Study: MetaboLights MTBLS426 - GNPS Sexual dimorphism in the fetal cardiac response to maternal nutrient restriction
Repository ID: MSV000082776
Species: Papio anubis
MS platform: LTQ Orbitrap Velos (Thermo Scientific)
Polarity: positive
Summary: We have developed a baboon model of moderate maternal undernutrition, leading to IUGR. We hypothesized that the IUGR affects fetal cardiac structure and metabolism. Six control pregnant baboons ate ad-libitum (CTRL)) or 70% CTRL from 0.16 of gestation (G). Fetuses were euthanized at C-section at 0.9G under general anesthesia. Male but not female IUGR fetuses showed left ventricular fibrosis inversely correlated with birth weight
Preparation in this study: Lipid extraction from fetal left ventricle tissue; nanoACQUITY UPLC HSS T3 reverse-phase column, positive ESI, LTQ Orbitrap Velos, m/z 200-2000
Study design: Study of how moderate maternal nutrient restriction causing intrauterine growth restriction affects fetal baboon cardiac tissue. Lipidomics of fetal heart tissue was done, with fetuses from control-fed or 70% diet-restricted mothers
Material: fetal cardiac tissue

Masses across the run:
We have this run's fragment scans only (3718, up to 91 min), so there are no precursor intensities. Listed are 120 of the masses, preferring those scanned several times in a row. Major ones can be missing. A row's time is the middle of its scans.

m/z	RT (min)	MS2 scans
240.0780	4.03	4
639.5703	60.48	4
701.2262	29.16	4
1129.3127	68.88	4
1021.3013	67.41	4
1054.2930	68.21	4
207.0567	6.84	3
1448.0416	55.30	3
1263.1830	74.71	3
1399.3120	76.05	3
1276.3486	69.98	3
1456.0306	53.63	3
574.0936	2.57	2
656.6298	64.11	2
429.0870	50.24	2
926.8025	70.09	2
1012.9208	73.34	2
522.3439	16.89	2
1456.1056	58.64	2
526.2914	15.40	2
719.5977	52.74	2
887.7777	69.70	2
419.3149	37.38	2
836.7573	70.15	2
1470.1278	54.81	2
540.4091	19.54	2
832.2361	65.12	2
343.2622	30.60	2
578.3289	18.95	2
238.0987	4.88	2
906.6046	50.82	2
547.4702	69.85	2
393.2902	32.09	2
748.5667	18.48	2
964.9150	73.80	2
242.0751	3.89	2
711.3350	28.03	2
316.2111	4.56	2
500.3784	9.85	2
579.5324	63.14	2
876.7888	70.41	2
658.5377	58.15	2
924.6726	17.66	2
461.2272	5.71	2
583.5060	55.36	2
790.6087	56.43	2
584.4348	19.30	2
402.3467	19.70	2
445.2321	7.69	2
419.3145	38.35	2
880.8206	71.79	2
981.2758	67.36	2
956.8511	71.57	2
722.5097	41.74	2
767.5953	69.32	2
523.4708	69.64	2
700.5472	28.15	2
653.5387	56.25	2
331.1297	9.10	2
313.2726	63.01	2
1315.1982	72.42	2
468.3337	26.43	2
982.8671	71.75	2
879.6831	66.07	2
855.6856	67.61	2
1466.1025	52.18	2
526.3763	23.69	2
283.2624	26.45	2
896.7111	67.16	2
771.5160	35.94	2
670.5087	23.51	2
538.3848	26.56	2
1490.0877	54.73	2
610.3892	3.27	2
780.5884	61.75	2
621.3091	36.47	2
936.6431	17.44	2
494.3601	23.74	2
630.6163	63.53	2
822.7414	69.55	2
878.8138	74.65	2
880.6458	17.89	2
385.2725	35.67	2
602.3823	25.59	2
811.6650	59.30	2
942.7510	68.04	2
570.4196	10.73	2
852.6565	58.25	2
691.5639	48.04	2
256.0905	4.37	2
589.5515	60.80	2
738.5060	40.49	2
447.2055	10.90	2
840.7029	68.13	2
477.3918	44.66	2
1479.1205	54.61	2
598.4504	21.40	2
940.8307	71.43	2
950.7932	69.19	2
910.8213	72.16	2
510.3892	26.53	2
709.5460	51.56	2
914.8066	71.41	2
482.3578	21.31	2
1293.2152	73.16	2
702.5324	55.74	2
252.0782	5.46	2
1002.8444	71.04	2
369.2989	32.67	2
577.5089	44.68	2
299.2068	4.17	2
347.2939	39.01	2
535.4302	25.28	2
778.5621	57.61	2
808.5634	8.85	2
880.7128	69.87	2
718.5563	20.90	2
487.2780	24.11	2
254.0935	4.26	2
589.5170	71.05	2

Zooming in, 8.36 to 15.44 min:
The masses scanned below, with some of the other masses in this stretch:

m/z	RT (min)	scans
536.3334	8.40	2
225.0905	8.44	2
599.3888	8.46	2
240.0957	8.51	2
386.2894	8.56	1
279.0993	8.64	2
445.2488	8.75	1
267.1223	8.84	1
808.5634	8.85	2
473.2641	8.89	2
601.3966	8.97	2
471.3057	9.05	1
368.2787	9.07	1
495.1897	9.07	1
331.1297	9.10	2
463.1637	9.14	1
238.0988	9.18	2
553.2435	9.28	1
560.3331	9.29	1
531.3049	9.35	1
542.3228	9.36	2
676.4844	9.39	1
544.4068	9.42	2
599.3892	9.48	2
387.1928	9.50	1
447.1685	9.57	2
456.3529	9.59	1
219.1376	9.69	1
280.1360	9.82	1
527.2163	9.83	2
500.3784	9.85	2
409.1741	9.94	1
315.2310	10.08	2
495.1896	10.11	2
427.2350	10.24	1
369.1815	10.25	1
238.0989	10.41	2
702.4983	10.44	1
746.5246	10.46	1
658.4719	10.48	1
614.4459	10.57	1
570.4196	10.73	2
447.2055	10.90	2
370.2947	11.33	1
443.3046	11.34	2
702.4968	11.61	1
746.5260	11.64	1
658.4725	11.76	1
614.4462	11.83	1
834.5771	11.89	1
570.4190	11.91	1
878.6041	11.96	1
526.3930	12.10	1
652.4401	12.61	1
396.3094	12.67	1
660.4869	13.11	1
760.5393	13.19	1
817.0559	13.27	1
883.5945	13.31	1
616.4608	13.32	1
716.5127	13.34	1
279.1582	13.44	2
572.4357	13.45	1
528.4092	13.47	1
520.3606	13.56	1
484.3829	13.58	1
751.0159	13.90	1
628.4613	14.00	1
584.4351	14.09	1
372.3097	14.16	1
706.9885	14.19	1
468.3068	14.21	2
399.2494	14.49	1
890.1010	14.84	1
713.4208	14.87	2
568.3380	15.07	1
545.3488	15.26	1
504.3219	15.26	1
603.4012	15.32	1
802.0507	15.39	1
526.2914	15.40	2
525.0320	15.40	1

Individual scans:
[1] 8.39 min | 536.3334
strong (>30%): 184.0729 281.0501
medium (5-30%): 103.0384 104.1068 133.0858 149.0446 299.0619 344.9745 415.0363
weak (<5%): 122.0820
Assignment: Low-mass fragments fit 104.1068 C5H14NO+, 103.0384 C4H7O3+.

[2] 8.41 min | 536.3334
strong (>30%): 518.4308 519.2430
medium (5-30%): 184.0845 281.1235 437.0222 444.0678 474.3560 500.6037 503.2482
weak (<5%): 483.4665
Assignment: Ion formula C26H51NO8P+; adduct and structure open. A better scan would help confirm this. Some main peaks are unassigned, so the spectrum may be mixed.

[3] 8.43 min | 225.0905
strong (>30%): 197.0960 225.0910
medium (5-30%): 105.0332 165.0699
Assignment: Tentatively methyl 2-hydroxy-2,2-diphenylacetate, COC(=O)C(O)(c1ccccc1)c1ccccc1 (C15H14O3, [M+H-H2O]+). Estimated probability 0.69.
Possible structures for C15H14O3 [M+H-H2O]+ (probability): 0.69 methyl 2-hydroxy-2,2-diphenylacetate, COC(=O)C(O)(c1ccccc1)c1ccccc1 | 0.31 not listed
Peak formulas, by exact mass: 225.0910: precursor | 197.0960: C14H13O+ (loss of CO) | 165.0699: C13H9+ (loss of C2H4O2) | 105.0332: C7H5O+ (loss of C8H8O)

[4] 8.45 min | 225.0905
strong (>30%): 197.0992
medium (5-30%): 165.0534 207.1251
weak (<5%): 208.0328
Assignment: Ion formula C15H13O2+; adduct and structure open. A better scan would help confirm this.

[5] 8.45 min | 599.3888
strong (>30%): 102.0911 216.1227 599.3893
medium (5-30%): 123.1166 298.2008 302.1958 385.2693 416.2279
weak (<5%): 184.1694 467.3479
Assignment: Low-mass fragments fit 123.1166 C9H15+. Tentative formulas, best first: C31H55N2O9+, score 0.32.

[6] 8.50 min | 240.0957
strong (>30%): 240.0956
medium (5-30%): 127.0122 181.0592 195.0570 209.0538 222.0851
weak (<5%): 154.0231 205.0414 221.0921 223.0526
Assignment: Tentative composition C13H17ClNO+. What was isolated is the M+2 isotope of that ion.

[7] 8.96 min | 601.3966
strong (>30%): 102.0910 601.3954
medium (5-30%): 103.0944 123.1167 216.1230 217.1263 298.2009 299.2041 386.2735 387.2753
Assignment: Low-mass fragments fit 123.1167 C9H15+.

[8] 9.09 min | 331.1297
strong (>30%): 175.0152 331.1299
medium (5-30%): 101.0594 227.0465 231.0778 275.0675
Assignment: Tentative composition C15H24O6P+. Estimated probability 0.50.
Possible structures for C15H23O6P [M+H]+ (probability): 0.15 CCCCOP(=O)(OCC1(CO)COC1)Oc1ccccc1 (in silico) | 0.85 not listed
Peak formulas, by exact mass: 331.1299: precursor | 275.0675: C11H16O6P+ (loss of C4H8) | 231.0778: C10H16O4P+ (loss of C5H8O2) | 227.0465: C10H12O4P+ (loss of C5H12O2) | 175.0152: C6H8O4P+ (loss of C9H16O2) | 101.0594: C5H9O2+

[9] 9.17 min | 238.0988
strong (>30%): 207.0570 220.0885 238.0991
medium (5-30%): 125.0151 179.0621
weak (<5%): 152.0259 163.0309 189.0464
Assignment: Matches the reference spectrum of Ketamine. Formula C13H16ClNO, ion [M+H]+, structure CNC1(c2ccccc2Cl)CCCCC1=O. No standard was run, so an isomer is possible. Compound class: Benzenoids > Benzene and substituted derivatives.
Peak formulas, by exact mass: 238.0991: precursor | 220.0885: C13H15ClN+ (loss of H2O) | 207.0570: C12H12ClO+ (loss of CH5N) | 189.0464: C12H10Cl+ | 179.0621: C11H12Cl+ (loss of C2H5NO) | 163.0309: C10H8Cl+ (loss of C3H9NO) | 152.0259: C8H7ClN+ (loss of C5H10O) | 125.0151: C7H6Cl+ chlorobenzyl

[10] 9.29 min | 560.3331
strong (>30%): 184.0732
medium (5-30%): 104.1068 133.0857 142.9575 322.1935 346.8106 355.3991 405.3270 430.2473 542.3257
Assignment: Tentative composition C28H51NO8P+. Estimated probability 0.61. Likely class: Glycerophospholipids.
Peak formulas, by exact mass: 542.3257: C28H49NO7P+ (loss of H2O) | 184.0732: C5H15NO4P+ | 104.1068: C5H14NO+

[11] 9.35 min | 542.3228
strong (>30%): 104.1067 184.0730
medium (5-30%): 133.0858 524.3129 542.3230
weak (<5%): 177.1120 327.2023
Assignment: LPC 20:5, C28H48NO7P, [M+H]+; lysophosphatidylcholine by its class-specific fragments.
Peak formulas, by exact mass: 542.3230: precursor | 524.3129: C28H47NO6P+ (loss of H2O) | 184.0730: C5H15NO4P+ | 104.1067: C5H14NO+

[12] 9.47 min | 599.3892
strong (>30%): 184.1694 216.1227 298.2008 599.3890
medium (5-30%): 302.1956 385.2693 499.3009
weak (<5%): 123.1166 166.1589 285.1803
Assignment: Low-mass fragments fit 166.1589 C11H20N+, 123.1166 C9H15+. Tentative formulas, best first: C31H55N2O9+, score 0.16.

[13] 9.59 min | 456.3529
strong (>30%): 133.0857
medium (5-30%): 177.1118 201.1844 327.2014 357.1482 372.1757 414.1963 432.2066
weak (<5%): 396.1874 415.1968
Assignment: Not annotated.

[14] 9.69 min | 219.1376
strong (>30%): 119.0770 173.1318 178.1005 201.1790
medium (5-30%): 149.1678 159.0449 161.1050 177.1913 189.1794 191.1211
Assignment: Tentative composition C14H19O2+. A better scan would help confirm this. Some main peaks are unassigned, so the spectrum may be mixed.

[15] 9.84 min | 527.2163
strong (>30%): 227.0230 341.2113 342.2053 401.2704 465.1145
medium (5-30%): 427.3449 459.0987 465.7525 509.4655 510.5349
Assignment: Tentative composition C22H41O10P2+. A better scan would help confirm this. Some main peaks are unassigned, so the spectrum may be mixed.

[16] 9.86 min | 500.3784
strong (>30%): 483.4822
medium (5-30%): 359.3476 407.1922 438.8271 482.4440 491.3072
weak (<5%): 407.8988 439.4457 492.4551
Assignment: Ion formula C24H54NO9+; adduct and structure open. A better scan would help confirm this. Some main peaks are unassigned, so the spectrum may be mixed.

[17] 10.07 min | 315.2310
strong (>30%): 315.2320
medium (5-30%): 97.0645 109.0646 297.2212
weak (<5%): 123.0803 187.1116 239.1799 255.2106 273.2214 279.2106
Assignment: progesterone, C21H30O2, [M+H]+, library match (level 2). SMILES CC(=O)C1CCC2C3CCC4=CC(=O)CCC4(C)C3CCC12C.
Peak formulas, by exact mass: 315.2320: precursor | 297.2212: C21H29O+ (loss of H2O) | 279.2106: C21H27+ (loss of 2 H2O) | 273.2214: C19H29O+ (loss of C2H2O) | 255.2106: C19H27+ (loss of C2H4O2) | 239.1799: C18H23+ (loss of C3H8O2) | 187.1116: C13H15O+ (loss of C8H16O) | 123.0803: C8H11O+ (loss of C13H20O) | 109.0646: C7H9O+ | 97.0645: C6H9O+

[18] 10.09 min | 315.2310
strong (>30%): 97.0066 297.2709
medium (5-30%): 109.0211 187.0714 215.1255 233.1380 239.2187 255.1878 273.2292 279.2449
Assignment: Ion formula C21H31O2+; adduct and structure open. A better scan would help confirm this. Some main peaks are unassigned, so the spectrum may be mixed.

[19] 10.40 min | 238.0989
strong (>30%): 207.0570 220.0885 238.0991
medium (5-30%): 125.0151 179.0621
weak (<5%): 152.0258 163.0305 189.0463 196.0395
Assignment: [M+H]+, C13H16ClNO, CNC1(c2ccccc2Cl)CCCCC1=O, Ketamine [level 2]. Compound class: Benzene and substituted derivatives.
Peak formulas, by exact mass: 238.0991: precursor | 220.0885: C13H15ClN+ (loss of H2O) | 207.0570: C12H12ClO+ (loss of CH5N) | 189.0463: C12H10Cl+ | 179.0621: C11H12Cl+ (loss of C2H5NO) | 163.0305: C10H8Cl+ (loss of C3H9NO) | 152.0258: C8H7ClN+ (loss of C5H10O) | 125.0151: C7H6Cl+ chlorobenzyl

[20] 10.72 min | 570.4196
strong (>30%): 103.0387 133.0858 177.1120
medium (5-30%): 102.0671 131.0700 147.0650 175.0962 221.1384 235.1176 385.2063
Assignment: Ion C28H60NO10+, likely [M+NH4]+ of C28H56O10; structure open. Estimated probability 0.98.
Possible structures for C28H56O10 [M+NH4]+ (probability): 0.06 CCCCCCCCOCCOCCOCCOCCOCCOCCOCCOCC(=O)OC(C)(C)C | 0.06 CCCCCCCCCCCCOCCOCCOCCOCCOCCOCCOCCOCC(=O)O | 0.03 CCCCCCCCCCCCOC(=O)COCCOCCOCCOCCOCCOCCOCCO (in silico) | 0.85 not listed
Peak formulas, by exact mass: 385.2063: C16H33O10+ (loss of C12H27N) | 235.1176: C10H19O6+ | 221.1384: C10H21O5+ | 177.1120: C8H17O4+ | 175.0962: C8H15O4+ | 147.0650: C6H11O4+ | 133.0858: C6H13O3+ | 131.0700: C6H11O3+ | 103.0387: C4H7O3+

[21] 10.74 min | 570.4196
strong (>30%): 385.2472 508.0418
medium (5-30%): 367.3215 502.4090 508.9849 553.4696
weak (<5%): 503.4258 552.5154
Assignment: Ion formula C28H60NO10+; adduct and structure open. A better scan would help confirm this. Some main peaks are unassigned, so the spectrum may be mixed.

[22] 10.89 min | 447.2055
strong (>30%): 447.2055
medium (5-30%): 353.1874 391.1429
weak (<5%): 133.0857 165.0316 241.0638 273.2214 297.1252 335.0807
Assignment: Neutral losses: C4H8 to 391.1429. Tentative formulas, best first: C22H31N4O4S+, score 0.15.

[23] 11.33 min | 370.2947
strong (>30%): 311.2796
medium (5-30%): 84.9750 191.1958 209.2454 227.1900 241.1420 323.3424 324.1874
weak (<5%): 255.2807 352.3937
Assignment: Tentative composition C21H40NO4+. A better scan would help confirm this.

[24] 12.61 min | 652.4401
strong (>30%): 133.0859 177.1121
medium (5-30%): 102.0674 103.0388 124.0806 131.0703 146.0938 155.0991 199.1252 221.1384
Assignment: Tentative composition C36H62NO9+. Estimated probability 0.55.
Peak formulas, by exact mass: 131.0703: C6H11O3+ | 103.0388: C4H7O3+

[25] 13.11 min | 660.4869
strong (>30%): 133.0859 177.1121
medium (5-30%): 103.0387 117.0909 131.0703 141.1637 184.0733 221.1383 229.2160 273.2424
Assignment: Tentatively CCCCCCCCCCOCCOCCOCCOCCOCCOCCOCCOCCOCCOCCOCCO or a related isomer (C32H66O12, [M+NH4]+). Estimated probability 0.64. Likely class: Organooxygen compounds.
Peak formulas, by exact mass: 273.2424: C16H33O3+ | 229.2160: C14H29O2+ | 221.1383: C10H21O5+ | 177.1121: C8H17O4+ | 141.1637: C10H21+ | 133.0859: C6H13O3+ | 131.0703: C6H11O3+ | 117.0909: C6H13O2+ | 103.0387: C4H7O3+

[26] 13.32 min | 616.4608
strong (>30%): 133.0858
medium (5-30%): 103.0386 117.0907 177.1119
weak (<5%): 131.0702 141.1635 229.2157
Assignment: Tentatively CCCCCCCCCCOCCOCCOCCOCCOCCOCCOCCOCCOCCOCCO or a related isomer (C30H62O11, [M+NH4]+). Estimated probability 0.58. Likely class: Organooxygen compounds.
Peak formulas, by exact mass: 177.1119: C8H17O4+ | 133.0858: C6H13O3+ | 131.0702: C6H11O3+ | 117.0907: C6H13O2+ | 103.0386: C4H7O3+

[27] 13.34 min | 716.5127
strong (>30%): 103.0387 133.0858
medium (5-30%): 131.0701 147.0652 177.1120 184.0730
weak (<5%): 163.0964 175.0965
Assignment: Ion C35H74NO13+, likely [M+NH4]+ of C35H70O13; structure open. Estimated probability 0.86. Likely class: Carboxylic acids and derivatives.
Possible structures for C35H70O13 [M+NH4]+ (probability): 0.18 CCCCCCCCCCCCCOCCOCCOCCOCCOCCOCCOCCOCCOCCOCCOCC(=O)O | 0.04 CCCCCCCCCCCCCOC(=O)COCCOCCOCCOCCOCCOCCOCCOCCOCCOCCO (in silico) | 0.03 CCCCCCCCCOCCOCCOCCOCCOCCOCCOCCOCCOCCOCCOCC(=O)OC(C)(C)C (in silico) | 0.75 not listed
Peak formulas, by exact mass: 177.1120: C8H17O4+ | 175.0965: C8H15O4+ | 147.0652: C6H11O4+ | 133.0858: C6H13O3+ | 131.0701: C6H11O3+ | 103.0387: C4H7O3+

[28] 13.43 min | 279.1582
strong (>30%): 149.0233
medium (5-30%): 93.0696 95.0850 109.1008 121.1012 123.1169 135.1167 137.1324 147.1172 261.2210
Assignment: Ion C16H23O4+, likely [M+H]+ of C16H22O4; structure open. Estimated probability 0.91. Likely class: Benzene and substituted derivatives.
Peak formulas, by exact mass: 149.0233: C8H5O3+ (loss of C8H18O) | 147.1172: C11H15+ (loss of C5H8O4) | 137.1324: C10H17+ (loss of C6H6O4) | 135.1167: C10H15+ (loss of C6H8O4) | 123.1169: C9H15+ (loss of C7H8O4) | 121.1012: C9H13+ (loss of C7H10O4) | 109.1008: C8H13+ (loss of C8H10O4) | 95.0850: C7H11+ (loss of C9H12O4) | 93.0696: C7H9+ (loss of C9H14O4)

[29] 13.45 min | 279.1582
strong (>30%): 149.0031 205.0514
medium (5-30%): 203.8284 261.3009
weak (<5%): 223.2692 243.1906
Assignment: Ion formula C16H23O4+; adduct and structure open. A better scan would help confirm this. Some main peaks are unassigned, so the spectrum may be mixed.

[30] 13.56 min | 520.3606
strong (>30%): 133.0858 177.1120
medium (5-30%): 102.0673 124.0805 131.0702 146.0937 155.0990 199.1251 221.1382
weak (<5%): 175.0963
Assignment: Low-mass fragments fit 133.0858 C6H13O3+, 131.0702 C6H11O3+.

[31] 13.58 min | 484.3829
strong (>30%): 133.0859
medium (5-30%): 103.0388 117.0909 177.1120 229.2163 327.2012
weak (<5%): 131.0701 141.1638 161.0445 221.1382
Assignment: Tentatively CCCCCCCCCCOCCOCCOCCOCCOCCOCCOCCO or a related isomer (C24H50O8, [M+NH4]+). Estimated probability 0.55. Likely class: Organooxygen compounds.
Peak formulas, by exact mass: 327.2012: C14H31O8+ (loss of C10H23N) | 229.2163: C14H29O2+ | 177.1120: C8H17O4+ | 161.0445: C6H9O5+ | 133.0859: C6H13O3+ | 117.0909: C6H13O2+ | 103.0388: C4H7O3+

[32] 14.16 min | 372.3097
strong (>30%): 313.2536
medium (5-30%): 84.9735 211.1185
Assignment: Ion formula C21H42NO4+; adduct and structure open. Some main peaks are unassigned, so the spectrum may be mixed.

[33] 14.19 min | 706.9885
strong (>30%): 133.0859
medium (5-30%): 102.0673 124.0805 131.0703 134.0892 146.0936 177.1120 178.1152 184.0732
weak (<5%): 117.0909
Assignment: Low-mass fragments fit 133.0859 C6H13O3+, 131.0703 C6H11O3+.

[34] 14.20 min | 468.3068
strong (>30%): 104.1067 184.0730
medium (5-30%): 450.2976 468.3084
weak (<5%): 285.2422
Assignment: lysophosphatidylcholine; LPC 14:0; C22H46NO7P; [M+H]+.
Peak formulas, by exact mass: 468.3084: precursor | 450.2976: C22H45NO6P+ (loss of H2O) | 285.2422: C17H33O3+ (loss of C5H14NO4P) | 184.0730: C5H15NO4P+ | 104.1067: C5H14NO+

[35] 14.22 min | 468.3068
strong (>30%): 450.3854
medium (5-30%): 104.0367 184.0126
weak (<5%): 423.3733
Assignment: Ion formula C22H47NO7P+; adduct and structure open. A better scan would help confirm this. Some main peaks are unassigned, so the spectrum may be mixed.

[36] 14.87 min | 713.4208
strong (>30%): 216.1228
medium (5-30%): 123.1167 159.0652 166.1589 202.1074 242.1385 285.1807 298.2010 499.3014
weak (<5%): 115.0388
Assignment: Tentative composition C36H61N2O12+. Estimated probability 0.67.
Peak formulas, by exact mass: 499.3014: C25H43N2O8+ | 298.2010: C16H28NO4+ | 285.1807: C14H25N2O4+ | 242.1385: C12H20NO4+ | 216.1228: C10H18NO4+ | 202.1074: C9H16NO4+ | 166.1589: C11H20N+ | 159.0652: C7H11O4+ | 123.1167: C9H15+ | 115.0388: C5H7O3+

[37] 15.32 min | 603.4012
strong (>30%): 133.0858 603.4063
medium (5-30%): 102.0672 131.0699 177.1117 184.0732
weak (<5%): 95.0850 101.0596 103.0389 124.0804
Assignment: Low-mass fragments fit 103.0389 C4H7O3+, 95.0850 C7H11+.

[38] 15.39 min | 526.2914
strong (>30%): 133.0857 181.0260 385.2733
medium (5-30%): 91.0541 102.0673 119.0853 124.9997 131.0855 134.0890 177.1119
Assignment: Fragments are those of a lysophosphatidylethanolamine. Mass fits LPE 22:6, C27H44NO7P, as [M+H]+.
Peak formulas, by exact mass: 385.2733: C25H37O3+ (loss of C2H8NO4P) | 181.0260: C5H10O5P+ | 131.0855: C10H11+ | 119.0853: C9H11+ | 91.0541: C7H7+

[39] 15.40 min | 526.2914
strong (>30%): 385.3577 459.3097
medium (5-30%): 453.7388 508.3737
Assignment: Ion formula C27H45NO7P+; adduct and structure open. A better scan would help confirm this. Some main peaks are unassigned, so the spectrum may be mixed.

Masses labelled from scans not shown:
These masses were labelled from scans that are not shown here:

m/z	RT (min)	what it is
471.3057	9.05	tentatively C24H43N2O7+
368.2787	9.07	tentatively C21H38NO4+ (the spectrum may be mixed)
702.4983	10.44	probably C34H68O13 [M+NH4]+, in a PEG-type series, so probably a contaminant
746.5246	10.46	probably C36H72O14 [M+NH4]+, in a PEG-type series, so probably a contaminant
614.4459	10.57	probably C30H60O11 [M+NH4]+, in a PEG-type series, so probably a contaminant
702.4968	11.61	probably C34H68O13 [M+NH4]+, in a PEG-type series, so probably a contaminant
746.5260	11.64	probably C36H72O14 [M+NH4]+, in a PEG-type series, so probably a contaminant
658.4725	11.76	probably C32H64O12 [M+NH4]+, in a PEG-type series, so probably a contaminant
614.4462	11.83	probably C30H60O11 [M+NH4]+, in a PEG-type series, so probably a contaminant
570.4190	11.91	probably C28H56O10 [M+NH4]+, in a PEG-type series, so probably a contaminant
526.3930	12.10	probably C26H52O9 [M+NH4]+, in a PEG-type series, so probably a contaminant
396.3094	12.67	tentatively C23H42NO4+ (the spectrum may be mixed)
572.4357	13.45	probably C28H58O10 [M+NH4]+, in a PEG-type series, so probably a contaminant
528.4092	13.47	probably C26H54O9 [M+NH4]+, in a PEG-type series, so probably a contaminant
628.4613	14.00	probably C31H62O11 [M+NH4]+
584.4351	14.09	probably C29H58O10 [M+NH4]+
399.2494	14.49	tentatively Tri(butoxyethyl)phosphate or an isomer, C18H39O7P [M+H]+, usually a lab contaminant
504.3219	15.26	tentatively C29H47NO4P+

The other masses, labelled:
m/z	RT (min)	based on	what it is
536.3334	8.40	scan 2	probably C26H51NO8P+ (the spectrum may be mixed)
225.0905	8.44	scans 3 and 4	tentatively methyl 2-hydroxy-2,2-diphenylacetate, C15H14O3 [M+H-H2O]+
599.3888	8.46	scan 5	unassigned
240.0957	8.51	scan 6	perhaps an isotope peak of C13H17ClNO+
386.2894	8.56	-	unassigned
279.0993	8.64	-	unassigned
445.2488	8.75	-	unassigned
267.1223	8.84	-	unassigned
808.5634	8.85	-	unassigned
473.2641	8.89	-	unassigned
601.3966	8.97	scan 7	unassigned
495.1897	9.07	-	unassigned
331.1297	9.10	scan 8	tentatively C15H24O6P+
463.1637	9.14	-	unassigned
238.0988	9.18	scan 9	putatively Ketamine, C13H16ClNO [M+H]+
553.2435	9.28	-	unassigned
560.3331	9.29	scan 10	tentatively C28H51NO8P+
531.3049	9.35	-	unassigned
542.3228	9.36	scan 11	LPC 20:5, C28H48NO7P [M+H]+
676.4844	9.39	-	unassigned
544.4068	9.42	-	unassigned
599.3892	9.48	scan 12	unassigned
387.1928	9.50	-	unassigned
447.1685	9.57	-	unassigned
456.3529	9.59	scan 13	unassigned
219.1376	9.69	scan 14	tentatively C14H19O2+ (the spectrum may be mixed)
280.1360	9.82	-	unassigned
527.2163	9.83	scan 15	tentatively C22H41O10P2+ (the spectrum may be mixed)
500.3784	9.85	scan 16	probably C24H54NO9+ (the spectrum may be mixed)
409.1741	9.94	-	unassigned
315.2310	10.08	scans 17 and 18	putatively progesterone, C21H30O2 [M+H]+
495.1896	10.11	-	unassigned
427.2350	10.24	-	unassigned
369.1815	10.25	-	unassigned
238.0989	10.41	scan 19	putatively Ketamine, C13H16ClNO [M+H]+
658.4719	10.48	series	probably a PEG-type polymer or detergent, one of a series 44.026 Da apart in neutral mass
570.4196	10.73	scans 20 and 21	probably C28H56O10 [M+NH4]+, in a PEG-type series, so probably a contaminant
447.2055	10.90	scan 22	unassigned
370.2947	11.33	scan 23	tentatively C21H40NO4+
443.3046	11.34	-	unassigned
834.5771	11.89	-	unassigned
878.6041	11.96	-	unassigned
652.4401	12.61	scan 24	tentatively C36H62NO9+
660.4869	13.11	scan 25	tentatively CCCCCCCCCCOCCOCCOCCOCCOCCOCCOCCOCCOCCOCCOCCO or an isomer, C32H66O12 [M+NH4]+, usually a lab contaminant
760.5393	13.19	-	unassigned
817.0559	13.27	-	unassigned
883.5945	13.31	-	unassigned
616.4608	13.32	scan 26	tentatively CCCCCCCCCCOCCOCCOCCOCCOCCOCCOCCOCCOCCOCCO or an isomer, C30H62O11 [M+NH4]+, usually a lab contaminant
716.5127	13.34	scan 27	probably C35H70O13 [M+NH4]+
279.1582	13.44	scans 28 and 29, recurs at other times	probably C16H22O4 [M+H]+ (perhaps background, or a peak's tail)
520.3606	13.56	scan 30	unassigned
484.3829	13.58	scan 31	tentatively CCCCCCCCCCOCCOCCOCCOCCOCCOCCOCCO or an isomer, C24H50O8 [M+NH4]+, usually a lab contaminant
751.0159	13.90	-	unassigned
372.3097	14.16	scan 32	probably C21H42NO4+ (the spectrum may be mixed)
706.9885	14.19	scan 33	unassigned
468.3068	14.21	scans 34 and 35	LPC 14:0, C22H46NO7P [M+H]+
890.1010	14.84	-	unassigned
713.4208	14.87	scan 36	tentatively C36H61N2O12+
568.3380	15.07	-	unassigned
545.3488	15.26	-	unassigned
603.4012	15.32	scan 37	unassigned
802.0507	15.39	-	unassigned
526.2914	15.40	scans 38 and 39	LPE 22:6, C27H44NO7P [M+H]+
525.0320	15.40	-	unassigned